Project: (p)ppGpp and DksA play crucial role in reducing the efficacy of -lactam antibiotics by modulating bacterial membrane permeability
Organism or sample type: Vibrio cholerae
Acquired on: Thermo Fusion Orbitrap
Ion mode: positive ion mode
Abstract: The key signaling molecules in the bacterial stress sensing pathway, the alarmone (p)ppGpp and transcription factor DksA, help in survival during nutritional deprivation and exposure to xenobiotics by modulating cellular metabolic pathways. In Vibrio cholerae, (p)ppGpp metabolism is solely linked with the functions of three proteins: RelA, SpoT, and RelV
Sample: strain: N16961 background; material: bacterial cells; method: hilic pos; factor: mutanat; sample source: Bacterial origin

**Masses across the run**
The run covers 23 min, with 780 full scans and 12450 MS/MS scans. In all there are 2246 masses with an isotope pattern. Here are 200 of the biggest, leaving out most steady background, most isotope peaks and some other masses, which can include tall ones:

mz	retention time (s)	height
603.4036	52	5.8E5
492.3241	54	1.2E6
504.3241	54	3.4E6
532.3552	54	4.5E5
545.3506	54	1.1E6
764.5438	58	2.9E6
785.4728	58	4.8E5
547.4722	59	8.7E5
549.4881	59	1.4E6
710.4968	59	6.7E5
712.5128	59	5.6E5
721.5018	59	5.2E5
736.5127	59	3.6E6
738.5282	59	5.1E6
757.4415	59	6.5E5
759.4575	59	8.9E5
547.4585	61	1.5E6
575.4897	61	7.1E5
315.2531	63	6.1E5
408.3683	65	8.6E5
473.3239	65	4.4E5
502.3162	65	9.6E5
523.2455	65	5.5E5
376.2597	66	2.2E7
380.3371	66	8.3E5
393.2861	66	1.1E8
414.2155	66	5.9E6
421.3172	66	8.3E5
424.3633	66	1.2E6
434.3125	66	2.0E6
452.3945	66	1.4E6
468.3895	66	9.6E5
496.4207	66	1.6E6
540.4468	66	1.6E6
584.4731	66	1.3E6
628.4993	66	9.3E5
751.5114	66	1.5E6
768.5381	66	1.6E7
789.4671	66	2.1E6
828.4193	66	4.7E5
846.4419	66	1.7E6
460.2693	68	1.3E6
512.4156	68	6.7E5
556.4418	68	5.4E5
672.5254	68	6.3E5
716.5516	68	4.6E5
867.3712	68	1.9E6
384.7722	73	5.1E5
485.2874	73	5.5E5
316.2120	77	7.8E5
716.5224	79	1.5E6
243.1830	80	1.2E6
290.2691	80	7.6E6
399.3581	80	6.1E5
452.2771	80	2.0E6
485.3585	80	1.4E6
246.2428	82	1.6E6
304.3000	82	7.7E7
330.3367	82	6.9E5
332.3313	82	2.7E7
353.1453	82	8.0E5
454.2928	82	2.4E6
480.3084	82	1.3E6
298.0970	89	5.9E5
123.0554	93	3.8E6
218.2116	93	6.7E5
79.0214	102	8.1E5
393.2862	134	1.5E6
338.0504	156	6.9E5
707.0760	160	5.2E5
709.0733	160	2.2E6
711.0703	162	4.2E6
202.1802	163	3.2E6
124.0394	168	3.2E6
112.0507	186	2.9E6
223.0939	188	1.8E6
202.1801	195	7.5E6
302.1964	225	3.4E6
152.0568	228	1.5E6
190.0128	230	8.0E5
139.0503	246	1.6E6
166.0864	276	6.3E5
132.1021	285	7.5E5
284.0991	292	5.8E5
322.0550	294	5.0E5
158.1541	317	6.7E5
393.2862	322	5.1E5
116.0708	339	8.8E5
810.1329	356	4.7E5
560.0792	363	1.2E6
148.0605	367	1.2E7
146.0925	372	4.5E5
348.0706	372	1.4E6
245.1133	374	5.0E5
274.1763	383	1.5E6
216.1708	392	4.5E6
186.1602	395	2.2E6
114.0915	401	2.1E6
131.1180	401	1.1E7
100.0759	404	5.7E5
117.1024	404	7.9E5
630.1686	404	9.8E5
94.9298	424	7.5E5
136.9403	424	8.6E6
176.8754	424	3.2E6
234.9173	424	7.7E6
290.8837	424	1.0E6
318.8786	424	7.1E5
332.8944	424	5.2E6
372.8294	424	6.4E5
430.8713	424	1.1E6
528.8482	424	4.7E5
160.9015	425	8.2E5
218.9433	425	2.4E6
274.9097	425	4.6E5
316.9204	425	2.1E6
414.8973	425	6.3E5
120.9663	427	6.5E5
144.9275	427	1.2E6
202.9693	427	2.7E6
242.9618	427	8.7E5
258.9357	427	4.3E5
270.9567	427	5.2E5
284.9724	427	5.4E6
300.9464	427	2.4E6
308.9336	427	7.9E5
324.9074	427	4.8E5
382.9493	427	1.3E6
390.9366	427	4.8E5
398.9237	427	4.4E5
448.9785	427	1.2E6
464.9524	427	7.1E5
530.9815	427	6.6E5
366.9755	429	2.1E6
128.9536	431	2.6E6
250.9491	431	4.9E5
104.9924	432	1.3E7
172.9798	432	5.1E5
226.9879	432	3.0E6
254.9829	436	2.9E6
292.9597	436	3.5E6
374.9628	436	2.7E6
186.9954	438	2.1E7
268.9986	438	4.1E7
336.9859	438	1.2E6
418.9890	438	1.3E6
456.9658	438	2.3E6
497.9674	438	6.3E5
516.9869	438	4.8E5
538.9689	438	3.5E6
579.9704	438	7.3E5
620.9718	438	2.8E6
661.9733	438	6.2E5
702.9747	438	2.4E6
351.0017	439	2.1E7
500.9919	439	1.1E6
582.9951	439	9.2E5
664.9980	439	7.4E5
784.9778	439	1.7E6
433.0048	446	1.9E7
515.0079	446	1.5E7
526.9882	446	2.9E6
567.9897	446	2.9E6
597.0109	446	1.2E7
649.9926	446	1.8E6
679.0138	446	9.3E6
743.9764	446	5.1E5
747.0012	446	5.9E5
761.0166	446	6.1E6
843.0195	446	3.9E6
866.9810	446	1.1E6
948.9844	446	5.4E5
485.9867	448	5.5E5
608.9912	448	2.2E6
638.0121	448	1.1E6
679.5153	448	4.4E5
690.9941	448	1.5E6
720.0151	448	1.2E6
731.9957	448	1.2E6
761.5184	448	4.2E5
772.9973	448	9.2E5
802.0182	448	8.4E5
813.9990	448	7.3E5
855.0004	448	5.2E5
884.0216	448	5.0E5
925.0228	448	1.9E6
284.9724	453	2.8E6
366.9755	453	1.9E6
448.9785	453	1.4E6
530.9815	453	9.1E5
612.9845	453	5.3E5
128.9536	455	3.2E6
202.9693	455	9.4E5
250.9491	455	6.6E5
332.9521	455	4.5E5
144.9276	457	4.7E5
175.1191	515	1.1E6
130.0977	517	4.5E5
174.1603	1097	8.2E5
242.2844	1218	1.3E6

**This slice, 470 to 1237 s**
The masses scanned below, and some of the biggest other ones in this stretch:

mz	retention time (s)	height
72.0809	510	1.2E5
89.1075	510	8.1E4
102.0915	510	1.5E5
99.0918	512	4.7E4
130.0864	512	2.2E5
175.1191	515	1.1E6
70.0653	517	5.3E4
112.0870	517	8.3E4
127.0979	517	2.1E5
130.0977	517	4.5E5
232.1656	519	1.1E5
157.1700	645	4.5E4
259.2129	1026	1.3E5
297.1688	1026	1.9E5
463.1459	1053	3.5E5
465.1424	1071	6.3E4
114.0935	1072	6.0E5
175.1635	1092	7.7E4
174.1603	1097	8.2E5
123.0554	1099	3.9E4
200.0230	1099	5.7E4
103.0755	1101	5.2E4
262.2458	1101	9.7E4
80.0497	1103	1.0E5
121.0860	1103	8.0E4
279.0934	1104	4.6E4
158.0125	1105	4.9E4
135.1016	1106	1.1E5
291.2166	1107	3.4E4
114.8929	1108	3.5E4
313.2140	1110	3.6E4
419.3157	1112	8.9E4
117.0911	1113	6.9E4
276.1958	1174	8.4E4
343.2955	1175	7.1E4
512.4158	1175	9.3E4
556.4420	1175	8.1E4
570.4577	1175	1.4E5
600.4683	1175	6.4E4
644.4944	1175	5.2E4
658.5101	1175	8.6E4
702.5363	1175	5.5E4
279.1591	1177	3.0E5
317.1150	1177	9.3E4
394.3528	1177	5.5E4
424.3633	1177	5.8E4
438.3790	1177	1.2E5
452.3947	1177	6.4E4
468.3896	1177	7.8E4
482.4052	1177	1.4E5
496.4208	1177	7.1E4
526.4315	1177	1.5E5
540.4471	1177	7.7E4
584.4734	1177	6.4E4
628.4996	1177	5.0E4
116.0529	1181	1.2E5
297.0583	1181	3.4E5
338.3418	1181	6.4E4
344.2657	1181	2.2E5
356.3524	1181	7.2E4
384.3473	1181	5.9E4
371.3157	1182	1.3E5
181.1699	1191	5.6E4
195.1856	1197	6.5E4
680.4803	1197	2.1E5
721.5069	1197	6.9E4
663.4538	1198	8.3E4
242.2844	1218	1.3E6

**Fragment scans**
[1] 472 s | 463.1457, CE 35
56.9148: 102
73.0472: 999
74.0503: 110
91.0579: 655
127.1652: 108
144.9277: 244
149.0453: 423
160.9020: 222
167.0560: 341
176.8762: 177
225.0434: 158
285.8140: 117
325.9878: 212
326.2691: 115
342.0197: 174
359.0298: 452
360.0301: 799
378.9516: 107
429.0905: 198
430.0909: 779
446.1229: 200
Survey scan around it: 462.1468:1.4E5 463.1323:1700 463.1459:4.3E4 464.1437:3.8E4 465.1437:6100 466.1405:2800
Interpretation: Reads as siloxane background ion. Estimated probability 0.95.

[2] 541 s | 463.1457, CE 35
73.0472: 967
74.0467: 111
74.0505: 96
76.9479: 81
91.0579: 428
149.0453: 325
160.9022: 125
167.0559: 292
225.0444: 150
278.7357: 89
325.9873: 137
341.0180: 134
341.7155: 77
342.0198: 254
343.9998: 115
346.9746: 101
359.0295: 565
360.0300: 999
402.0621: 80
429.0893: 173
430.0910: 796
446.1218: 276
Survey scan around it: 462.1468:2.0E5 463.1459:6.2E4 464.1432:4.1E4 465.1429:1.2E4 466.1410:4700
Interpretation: Reads as siloxane background ion. Estimated probability 0.95.

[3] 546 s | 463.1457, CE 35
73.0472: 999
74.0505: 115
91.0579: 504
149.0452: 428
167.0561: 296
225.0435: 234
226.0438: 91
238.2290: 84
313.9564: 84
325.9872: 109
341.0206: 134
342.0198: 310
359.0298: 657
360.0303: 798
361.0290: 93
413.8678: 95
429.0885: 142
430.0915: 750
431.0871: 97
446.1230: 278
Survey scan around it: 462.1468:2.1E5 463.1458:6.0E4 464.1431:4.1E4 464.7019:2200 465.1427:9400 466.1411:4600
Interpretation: Reads as siloxane background ion. Estimated probability 0.95.

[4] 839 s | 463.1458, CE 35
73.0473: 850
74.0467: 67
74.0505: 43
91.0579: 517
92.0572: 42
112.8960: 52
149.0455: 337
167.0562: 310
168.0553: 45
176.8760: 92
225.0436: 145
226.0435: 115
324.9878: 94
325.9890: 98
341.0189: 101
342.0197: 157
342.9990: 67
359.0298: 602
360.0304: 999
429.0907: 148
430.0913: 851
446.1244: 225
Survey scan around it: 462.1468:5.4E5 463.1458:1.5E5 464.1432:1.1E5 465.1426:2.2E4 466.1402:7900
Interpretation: Reads as siloxane background ion. Estimated probability 0.95.

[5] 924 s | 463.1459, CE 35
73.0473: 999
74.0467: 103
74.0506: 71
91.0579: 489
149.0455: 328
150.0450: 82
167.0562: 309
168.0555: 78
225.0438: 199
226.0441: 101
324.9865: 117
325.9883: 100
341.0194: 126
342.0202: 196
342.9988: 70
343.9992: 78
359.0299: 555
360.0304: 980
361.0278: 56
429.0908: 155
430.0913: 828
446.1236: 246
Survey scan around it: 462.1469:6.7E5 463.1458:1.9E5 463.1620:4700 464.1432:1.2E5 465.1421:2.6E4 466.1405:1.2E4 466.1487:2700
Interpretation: Reads as siloxane background ion. Estimated probability 0.95.

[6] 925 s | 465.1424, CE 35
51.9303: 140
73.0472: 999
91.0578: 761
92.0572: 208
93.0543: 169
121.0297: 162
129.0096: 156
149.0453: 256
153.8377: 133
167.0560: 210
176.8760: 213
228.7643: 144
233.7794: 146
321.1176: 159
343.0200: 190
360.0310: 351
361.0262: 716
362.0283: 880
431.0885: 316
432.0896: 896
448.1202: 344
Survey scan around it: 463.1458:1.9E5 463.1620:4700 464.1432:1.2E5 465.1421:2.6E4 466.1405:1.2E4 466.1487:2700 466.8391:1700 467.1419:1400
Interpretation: Reads as metal adduct ion. Estimated probability 0.81.

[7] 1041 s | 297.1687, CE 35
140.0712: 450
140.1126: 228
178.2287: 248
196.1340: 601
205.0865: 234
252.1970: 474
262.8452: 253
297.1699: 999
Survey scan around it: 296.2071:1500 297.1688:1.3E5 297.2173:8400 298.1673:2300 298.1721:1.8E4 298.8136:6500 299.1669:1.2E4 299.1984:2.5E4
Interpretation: Likely formula C12H26N4O2 ([M+K]+, ion C12H26KN4O2+). Estimated probability 0.91. Class: Carboxylic acids and derivatives. Another ion of the same compound would help confirm this.
Peak assignments:
m/z 297.1699 C12H26KN4O2+ precursor
m/z 196.1340 C11H18NO2+
m/z 140.0712 C7H10NO2+

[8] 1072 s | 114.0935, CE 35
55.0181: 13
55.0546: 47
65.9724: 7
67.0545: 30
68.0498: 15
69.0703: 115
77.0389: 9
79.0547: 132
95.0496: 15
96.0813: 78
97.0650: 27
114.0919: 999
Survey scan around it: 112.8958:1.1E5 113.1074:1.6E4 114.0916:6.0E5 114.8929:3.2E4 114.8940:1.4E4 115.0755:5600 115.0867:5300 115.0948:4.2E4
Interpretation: Likely formula C6H11NO ([M+H]+, ion C6H12NO+). Estimated probability 0.84.
Peak assignments:
m/z 114.0919 C6H12NO+ precursor
m/z 97.0650 C6H9O+ (NH3 lost)
m/z 96.0813 C6H10N+ (H2O lost)
m/z 79.0547 C6H7+ (H2O + NH3 lost)
m/z 69.0703 C5H9+ (CH3NO lost)
m/z 68.0498 C4H6N+ (C2H6O lost)
m/z 67.0545 C5H7+ (CH5NO lost)
m/z 55.0546 C4H7+ (C2H5NO lost)
m/z 55.0181 C3H3O+ (C3H9N lost)

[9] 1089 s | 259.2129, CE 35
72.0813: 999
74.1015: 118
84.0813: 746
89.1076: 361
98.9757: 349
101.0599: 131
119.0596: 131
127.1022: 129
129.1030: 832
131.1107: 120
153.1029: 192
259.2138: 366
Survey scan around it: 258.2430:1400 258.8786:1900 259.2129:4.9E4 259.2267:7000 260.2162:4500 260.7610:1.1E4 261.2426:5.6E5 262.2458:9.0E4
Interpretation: This mass peaks at the same time as that of scan 7, and together they fit one molecule, C12H26N4O2, as [M+K]+ there and [M+H]+ here. The ion is then C12H27N4O2+.
Chance of each structure for C12H26N4O2 [M+H]+:
CC(=O)NC(CCCCN)C(=O)NCCCCN (in silico) (0.19)
none of these (0.81)
Peak assignments:
m/z 259.2138 C12H27N4O2+ precursor
m/z 129.1030 C6H13N2O+
m/z 101.0599 C5H9O2+
m/z 89.1076 C4H13N2+
m/z 84.0813 C5H10N+
m/z 72.0813 C4H10N+

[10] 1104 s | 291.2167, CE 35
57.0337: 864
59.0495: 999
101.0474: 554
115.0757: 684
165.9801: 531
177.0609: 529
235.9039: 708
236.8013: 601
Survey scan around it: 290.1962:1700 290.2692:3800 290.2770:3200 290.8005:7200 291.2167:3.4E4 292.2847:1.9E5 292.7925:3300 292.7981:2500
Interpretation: Tentative composition C15H31O5+. Much of the strong signal is not assigned to this ion.

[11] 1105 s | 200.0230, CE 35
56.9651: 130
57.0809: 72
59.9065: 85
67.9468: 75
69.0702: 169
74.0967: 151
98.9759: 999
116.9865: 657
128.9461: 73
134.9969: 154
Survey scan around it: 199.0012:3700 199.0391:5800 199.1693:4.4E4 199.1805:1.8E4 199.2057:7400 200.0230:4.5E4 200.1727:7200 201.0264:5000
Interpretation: Reads as inorganic or metal-containing ion. Estimated probability 0.80.

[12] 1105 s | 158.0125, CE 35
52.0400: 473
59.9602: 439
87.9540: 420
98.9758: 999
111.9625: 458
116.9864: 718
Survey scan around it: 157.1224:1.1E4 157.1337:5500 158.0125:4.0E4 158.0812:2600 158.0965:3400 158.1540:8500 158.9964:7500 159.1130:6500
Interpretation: Reads as inorganic or metal-containing ion. Estimated probability 0.65.

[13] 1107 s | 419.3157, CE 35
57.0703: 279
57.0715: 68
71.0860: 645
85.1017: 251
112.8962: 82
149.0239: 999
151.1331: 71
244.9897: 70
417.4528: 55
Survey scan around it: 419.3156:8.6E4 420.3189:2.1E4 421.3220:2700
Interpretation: Formula candidates: C26H43O4+ 0.85. Assuming C26H43O4+: fragments: 149.0239 C8H5O3+, 85.1017 C6H13+, 71.0860 C5H11+, 57.0703 C4H9+. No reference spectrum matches.

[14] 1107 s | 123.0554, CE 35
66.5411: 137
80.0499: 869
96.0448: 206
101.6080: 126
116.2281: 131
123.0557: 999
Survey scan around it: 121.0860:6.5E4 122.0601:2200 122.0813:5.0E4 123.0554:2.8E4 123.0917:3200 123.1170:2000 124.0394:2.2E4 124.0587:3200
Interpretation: Tentatively Nicotinamide, NC(=O)c1cccnc1 or a related isomer (C6H6N2O, [M+H]+). Estimated probability 0.62. Class: Pyridines and derivatives.
Chance of each structure for C6H6N2O [M+H]+:
Nicotinamide, NC(=O)c1cccnc1 (0.46)
Isonicotinamide, NC(=O)c1ccncc1 (0.08)
none of these (0.46)
Peak assignments:
m/z 123.0557 C6H7N2O+ precursor
m/z 96.0448 C5H6NO+ (HCN lost)
m/z 80.0499 C5H6N+ (HNCO lost)

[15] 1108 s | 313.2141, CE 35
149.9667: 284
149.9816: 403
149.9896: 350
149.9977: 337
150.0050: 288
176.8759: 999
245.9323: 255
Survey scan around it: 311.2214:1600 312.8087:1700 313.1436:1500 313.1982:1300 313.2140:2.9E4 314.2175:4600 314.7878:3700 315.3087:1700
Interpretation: The ion is C16H34KO3+. Another ion of the same compound would help confirm this. Much of the strong signal is not assigned to this ion.

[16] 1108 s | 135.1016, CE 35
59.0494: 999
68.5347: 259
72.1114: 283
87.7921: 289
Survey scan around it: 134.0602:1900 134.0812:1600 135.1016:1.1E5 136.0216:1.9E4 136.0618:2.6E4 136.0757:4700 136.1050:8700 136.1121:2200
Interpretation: Likely formula C6H14O3 ([M+H]+, ion C6H15O3+). This scan alone may not settle the call. Estimated probability 0.78.
Chance of each structure for C6H14O3 [M+H]+:
1,2,6-Hexanetriol, OCCCCC(O)CO (0.31)
Diglyme, COCCOCCOC (0.08)
poly(propylene glycol) macromolecule, CC(O)COC(C)CO (0.06)
none of these (0.55)
Peak assignments:
m/z 59.0494 C3H7O+ (C3H8O2 lost)

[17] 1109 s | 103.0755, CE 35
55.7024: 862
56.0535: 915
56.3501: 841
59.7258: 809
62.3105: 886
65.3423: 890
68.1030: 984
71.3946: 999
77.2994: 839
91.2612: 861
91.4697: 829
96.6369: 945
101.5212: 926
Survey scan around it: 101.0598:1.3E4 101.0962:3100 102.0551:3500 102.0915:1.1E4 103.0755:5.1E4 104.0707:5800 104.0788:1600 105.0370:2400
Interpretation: Tentative composition C5H11O2+. This scan alone may not settle the call. Much of the strong signal is not assigned to this ion.

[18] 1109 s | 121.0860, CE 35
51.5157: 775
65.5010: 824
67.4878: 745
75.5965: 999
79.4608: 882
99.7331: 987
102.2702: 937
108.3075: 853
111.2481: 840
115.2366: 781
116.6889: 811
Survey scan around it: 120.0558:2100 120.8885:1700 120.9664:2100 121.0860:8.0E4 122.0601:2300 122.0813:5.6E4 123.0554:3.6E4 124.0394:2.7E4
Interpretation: Tentative composition C5H13O3+. This scan alone may not settle the call. Much of the strong signal is not assigned to this ion.

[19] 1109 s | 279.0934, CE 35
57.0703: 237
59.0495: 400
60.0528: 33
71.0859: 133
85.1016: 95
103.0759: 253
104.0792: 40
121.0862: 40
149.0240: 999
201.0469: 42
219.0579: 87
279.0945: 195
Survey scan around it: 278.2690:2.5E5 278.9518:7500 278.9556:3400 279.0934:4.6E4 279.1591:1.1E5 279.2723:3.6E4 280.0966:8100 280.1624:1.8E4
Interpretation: Tentative composition C18H16OP+. Much of the strong signal is not assigned to this ion. The spectrum may be mixed.

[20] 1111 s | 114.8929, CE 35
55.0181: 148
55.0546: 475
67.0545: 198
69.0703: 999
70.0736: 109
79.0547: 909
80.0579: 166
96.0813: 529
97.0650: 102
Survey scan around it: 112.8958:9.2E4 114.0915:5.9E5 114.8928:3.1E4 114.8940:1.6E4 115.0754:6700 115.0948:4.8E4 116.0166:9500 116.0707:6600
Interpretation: No confident formula. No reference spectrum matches. The spectrum may be mixed.

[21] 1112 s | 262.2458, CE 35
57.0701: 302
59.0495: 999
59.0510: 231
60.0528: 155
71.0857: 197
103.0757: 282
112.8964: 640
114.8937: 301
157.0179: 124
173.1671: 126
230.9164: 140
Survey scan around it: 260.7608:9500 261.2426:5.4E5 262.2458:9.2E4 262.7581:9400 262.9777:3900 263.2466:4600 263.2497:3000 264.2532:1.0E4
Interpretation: Likely formula C15H32O3 ([M+H]+, ion C15H33O3+). Estimated probability 0.90. Class: Organooxygen compounds. The selected precursor is its M+1 isotope peak.

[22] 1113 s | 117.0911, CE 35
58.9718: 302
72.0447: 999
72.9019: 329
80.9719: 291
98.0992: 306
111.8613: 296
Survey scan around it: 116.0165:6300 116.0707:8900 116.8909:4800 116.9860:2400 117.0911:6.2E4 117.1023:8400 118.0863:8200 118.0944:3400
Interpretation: Likely formula C6H12O2 ([M+H]+, ion C6H13O2+). Much of the strong signal is not assigned to this ion.

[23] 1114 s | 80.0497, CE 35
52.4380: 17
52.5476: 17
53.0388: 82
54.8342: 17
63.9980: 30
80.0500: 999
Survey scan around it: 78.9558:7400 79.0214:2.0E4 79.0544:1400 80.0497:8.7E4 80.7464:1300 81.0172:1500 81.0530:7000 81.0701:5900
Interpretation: The ion is C5H6N+. Estimated probability 0.99.
Peak assignments:
m/z 80.0500 C5H6N+ precursor
m/z 53.0388 C4H5+ (HCN lost)

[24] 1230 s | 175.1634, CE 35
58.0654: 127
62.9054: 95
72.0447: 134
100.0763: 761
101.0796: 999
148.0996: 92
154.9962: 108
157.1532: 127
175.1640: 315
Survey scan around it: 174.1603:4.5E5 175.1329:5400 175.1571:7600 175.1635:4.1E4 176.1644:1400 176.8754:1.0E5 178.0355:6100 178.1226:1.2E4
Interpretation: The ion is C8H20N3O+. The selected precursor is its M+1 isotope peak.

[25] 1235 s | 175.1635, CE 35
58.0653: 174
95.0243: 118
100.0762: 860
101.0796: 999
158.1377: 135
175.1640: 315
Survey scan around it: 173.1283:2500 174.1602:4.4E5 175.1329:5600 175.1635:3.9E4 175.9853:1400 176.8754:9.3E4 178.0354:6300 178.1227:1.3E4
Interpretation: The ion is C8H20N3O+. The selected precursor is its M+1 isotope peak.

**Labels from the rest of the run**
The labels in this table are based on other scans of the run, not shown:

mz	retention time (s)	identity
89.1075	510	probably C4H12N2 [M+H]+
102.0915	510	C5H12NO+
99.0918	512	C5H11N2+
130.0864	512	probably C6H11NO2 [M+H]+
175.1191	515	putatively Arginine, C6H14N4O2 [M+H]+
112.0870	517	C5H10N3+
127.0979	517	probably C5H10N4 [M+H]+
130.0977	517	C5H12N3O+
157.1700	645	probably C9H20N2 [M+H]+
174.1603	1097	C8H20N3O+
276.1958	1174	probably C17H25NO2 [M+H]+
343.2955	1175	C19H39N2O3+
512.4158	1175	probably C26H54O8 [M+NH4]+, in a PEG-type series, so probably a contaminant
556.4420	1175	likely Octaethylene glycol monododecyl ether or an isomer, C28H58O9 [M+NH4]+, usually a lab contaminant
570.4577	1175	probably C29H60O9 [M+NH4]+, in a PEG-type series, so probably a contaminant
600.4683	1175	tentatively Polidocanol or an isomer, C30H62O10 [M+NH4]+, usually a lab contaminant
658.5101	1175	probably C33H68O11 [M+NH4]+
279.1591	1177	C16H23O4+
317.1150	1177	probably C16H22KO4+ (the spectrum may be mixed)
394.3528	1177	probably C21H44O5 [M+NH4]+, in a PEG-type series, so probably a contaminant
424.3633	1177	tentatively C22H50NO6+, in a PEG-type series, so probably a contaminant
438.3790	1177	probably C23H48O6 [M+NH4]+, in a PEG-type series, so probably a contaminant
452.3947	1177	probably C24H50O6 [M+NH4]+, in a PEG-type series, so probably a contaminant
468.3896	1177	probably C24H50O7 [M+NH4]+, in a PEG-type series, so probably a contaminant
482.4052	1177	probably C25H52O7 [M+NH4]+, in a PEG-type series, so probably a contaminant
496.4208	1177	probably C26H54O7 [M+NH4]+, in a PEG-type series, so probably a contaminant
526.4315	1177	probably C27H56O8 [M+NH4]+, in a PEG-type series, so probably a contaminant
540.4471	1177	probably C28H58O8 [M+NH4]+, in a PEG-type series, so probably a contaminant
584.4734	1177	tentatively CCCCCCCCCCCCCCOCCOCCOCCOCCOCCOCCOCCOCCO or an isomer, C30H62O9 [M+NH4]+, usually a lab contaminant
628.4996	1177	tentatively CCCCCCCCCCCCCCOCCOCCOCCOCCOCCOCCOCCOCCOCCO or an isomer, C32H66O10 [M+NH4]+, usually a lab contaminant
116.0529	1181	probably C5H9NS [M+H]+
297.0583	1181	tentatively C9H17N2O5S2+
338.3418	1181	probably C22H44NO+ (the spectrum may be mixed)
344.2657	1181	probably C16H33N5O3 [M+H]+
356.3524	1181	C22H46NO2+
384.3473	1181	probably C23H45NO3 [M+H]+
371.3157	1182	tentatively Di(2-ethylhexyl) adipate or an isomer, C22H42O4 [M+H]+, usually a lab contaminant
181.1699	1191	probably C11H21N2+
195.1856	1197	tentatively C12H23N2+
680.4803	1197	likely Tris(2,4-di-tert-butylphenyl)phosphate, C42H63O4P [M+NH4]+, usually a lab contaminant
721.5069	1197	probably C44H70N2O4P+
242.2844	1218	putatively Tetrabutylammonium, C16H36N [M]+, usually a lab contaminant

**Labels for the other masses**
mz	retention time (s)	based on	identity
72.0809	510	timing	probably [M+H-NH3]+ of the molecule that gives 89.1075 (C4H12N2)
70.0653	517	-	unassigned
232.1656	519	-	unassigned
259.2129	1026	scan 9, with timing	probably [M+H]+ of the molecule that gives 297.1688 (C12H26N4O2)
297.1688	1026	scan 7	probably C12H26N4O2 [M+K]+
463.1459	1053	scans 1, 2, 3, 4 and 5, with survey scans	probably an isotope peak of 462.1469
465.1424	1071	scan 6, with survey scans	probably an isotope peak of 462.1469
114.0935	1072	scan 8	probably C6H11NO [M+H]+
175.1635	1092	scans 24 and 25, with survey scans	probably an isotope peak of 174.1603
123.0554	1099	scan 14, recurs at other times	tentatively Nicotinamide or an isomer, C6H6N2O [M+H]+ (perhaps background, or a peak's tail)
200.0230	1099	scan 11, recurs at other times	probably an inorganic or metal-containing ion (perhaps background, or a peak's tail)
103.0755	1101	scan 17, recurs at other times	tentatively C5H11O2+ (the spectrum may be mixed) (perhaps background, or a peak's tail)
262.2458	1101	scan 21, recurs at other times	perhaps an isotope peak of C15H33O3+ (perhaps background, or a peak's tail)
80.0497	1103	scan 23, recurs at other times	C5H6N+ (perhaps background, or a peak's tail)
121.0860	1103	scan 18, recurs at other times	tentatively C5H13O3+ (the spectrum may be mixed) (perhaps background, or a peak's tail)
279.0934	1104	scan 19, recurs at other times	tentatively C18H16OP+ (the spectrum may be mixed) (perhaps background, or a peak's tail)
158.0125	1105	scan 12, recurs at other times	probably an inorganic or metal-containing ion (perhaps background, or a peak's tail)
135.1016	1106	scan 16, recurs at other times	probably C6H14O3 [M+H]+ (perhaps background, or a peak's tail)
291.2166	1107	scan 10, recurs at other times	tentatively C15H31O5+ (the spectrum may be mixed) (perhaps background, or a peak's tail)
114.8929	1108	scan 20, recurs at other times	unassigned (perhaps background, or a peak's tail)
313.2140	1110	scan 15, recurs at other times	probably C16H34KO3+ (the spectrum may be mixed) (perhaps background, or a peak's tail)
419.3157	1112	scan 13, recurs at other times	unassigned (perhaps background, or a peak's tail)
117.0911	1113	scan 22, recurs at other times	probably C6H12O2 [M+H]+ (the spectrum may be mixed) (perhaps background, or a peak's tail)
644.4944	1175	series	likely a PEG-type polymer or detergent, one of a series with steps of C2H4O
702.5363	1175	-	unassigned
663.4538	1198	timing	probably [M+H]+ of the molecule that gives 680.4803 (likely Tris(2,4-di-tert-butylphenyl)phosphate), usually a lab contaminant

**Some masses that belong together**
- At 510 s, 2 masses probably come from one molecule, C4H12N2: 89.1075 [M+H]+ and 72.0809 [M+H-NH3]+.
- At 1026 s, 2 masses probably come from one molecule, C12H26N4O2: 297.1688 [M+K]+ and 259.2129 [M+H]+.
- At 1197 s, 2 masses probably come from one molecule, likely Tris(2,4-di-tert-butylphenyl)phosphate (C42H63O4P), usually a lab contaminant: 680.4803 [M+NH4]+ and 663.4538 [M+H]+.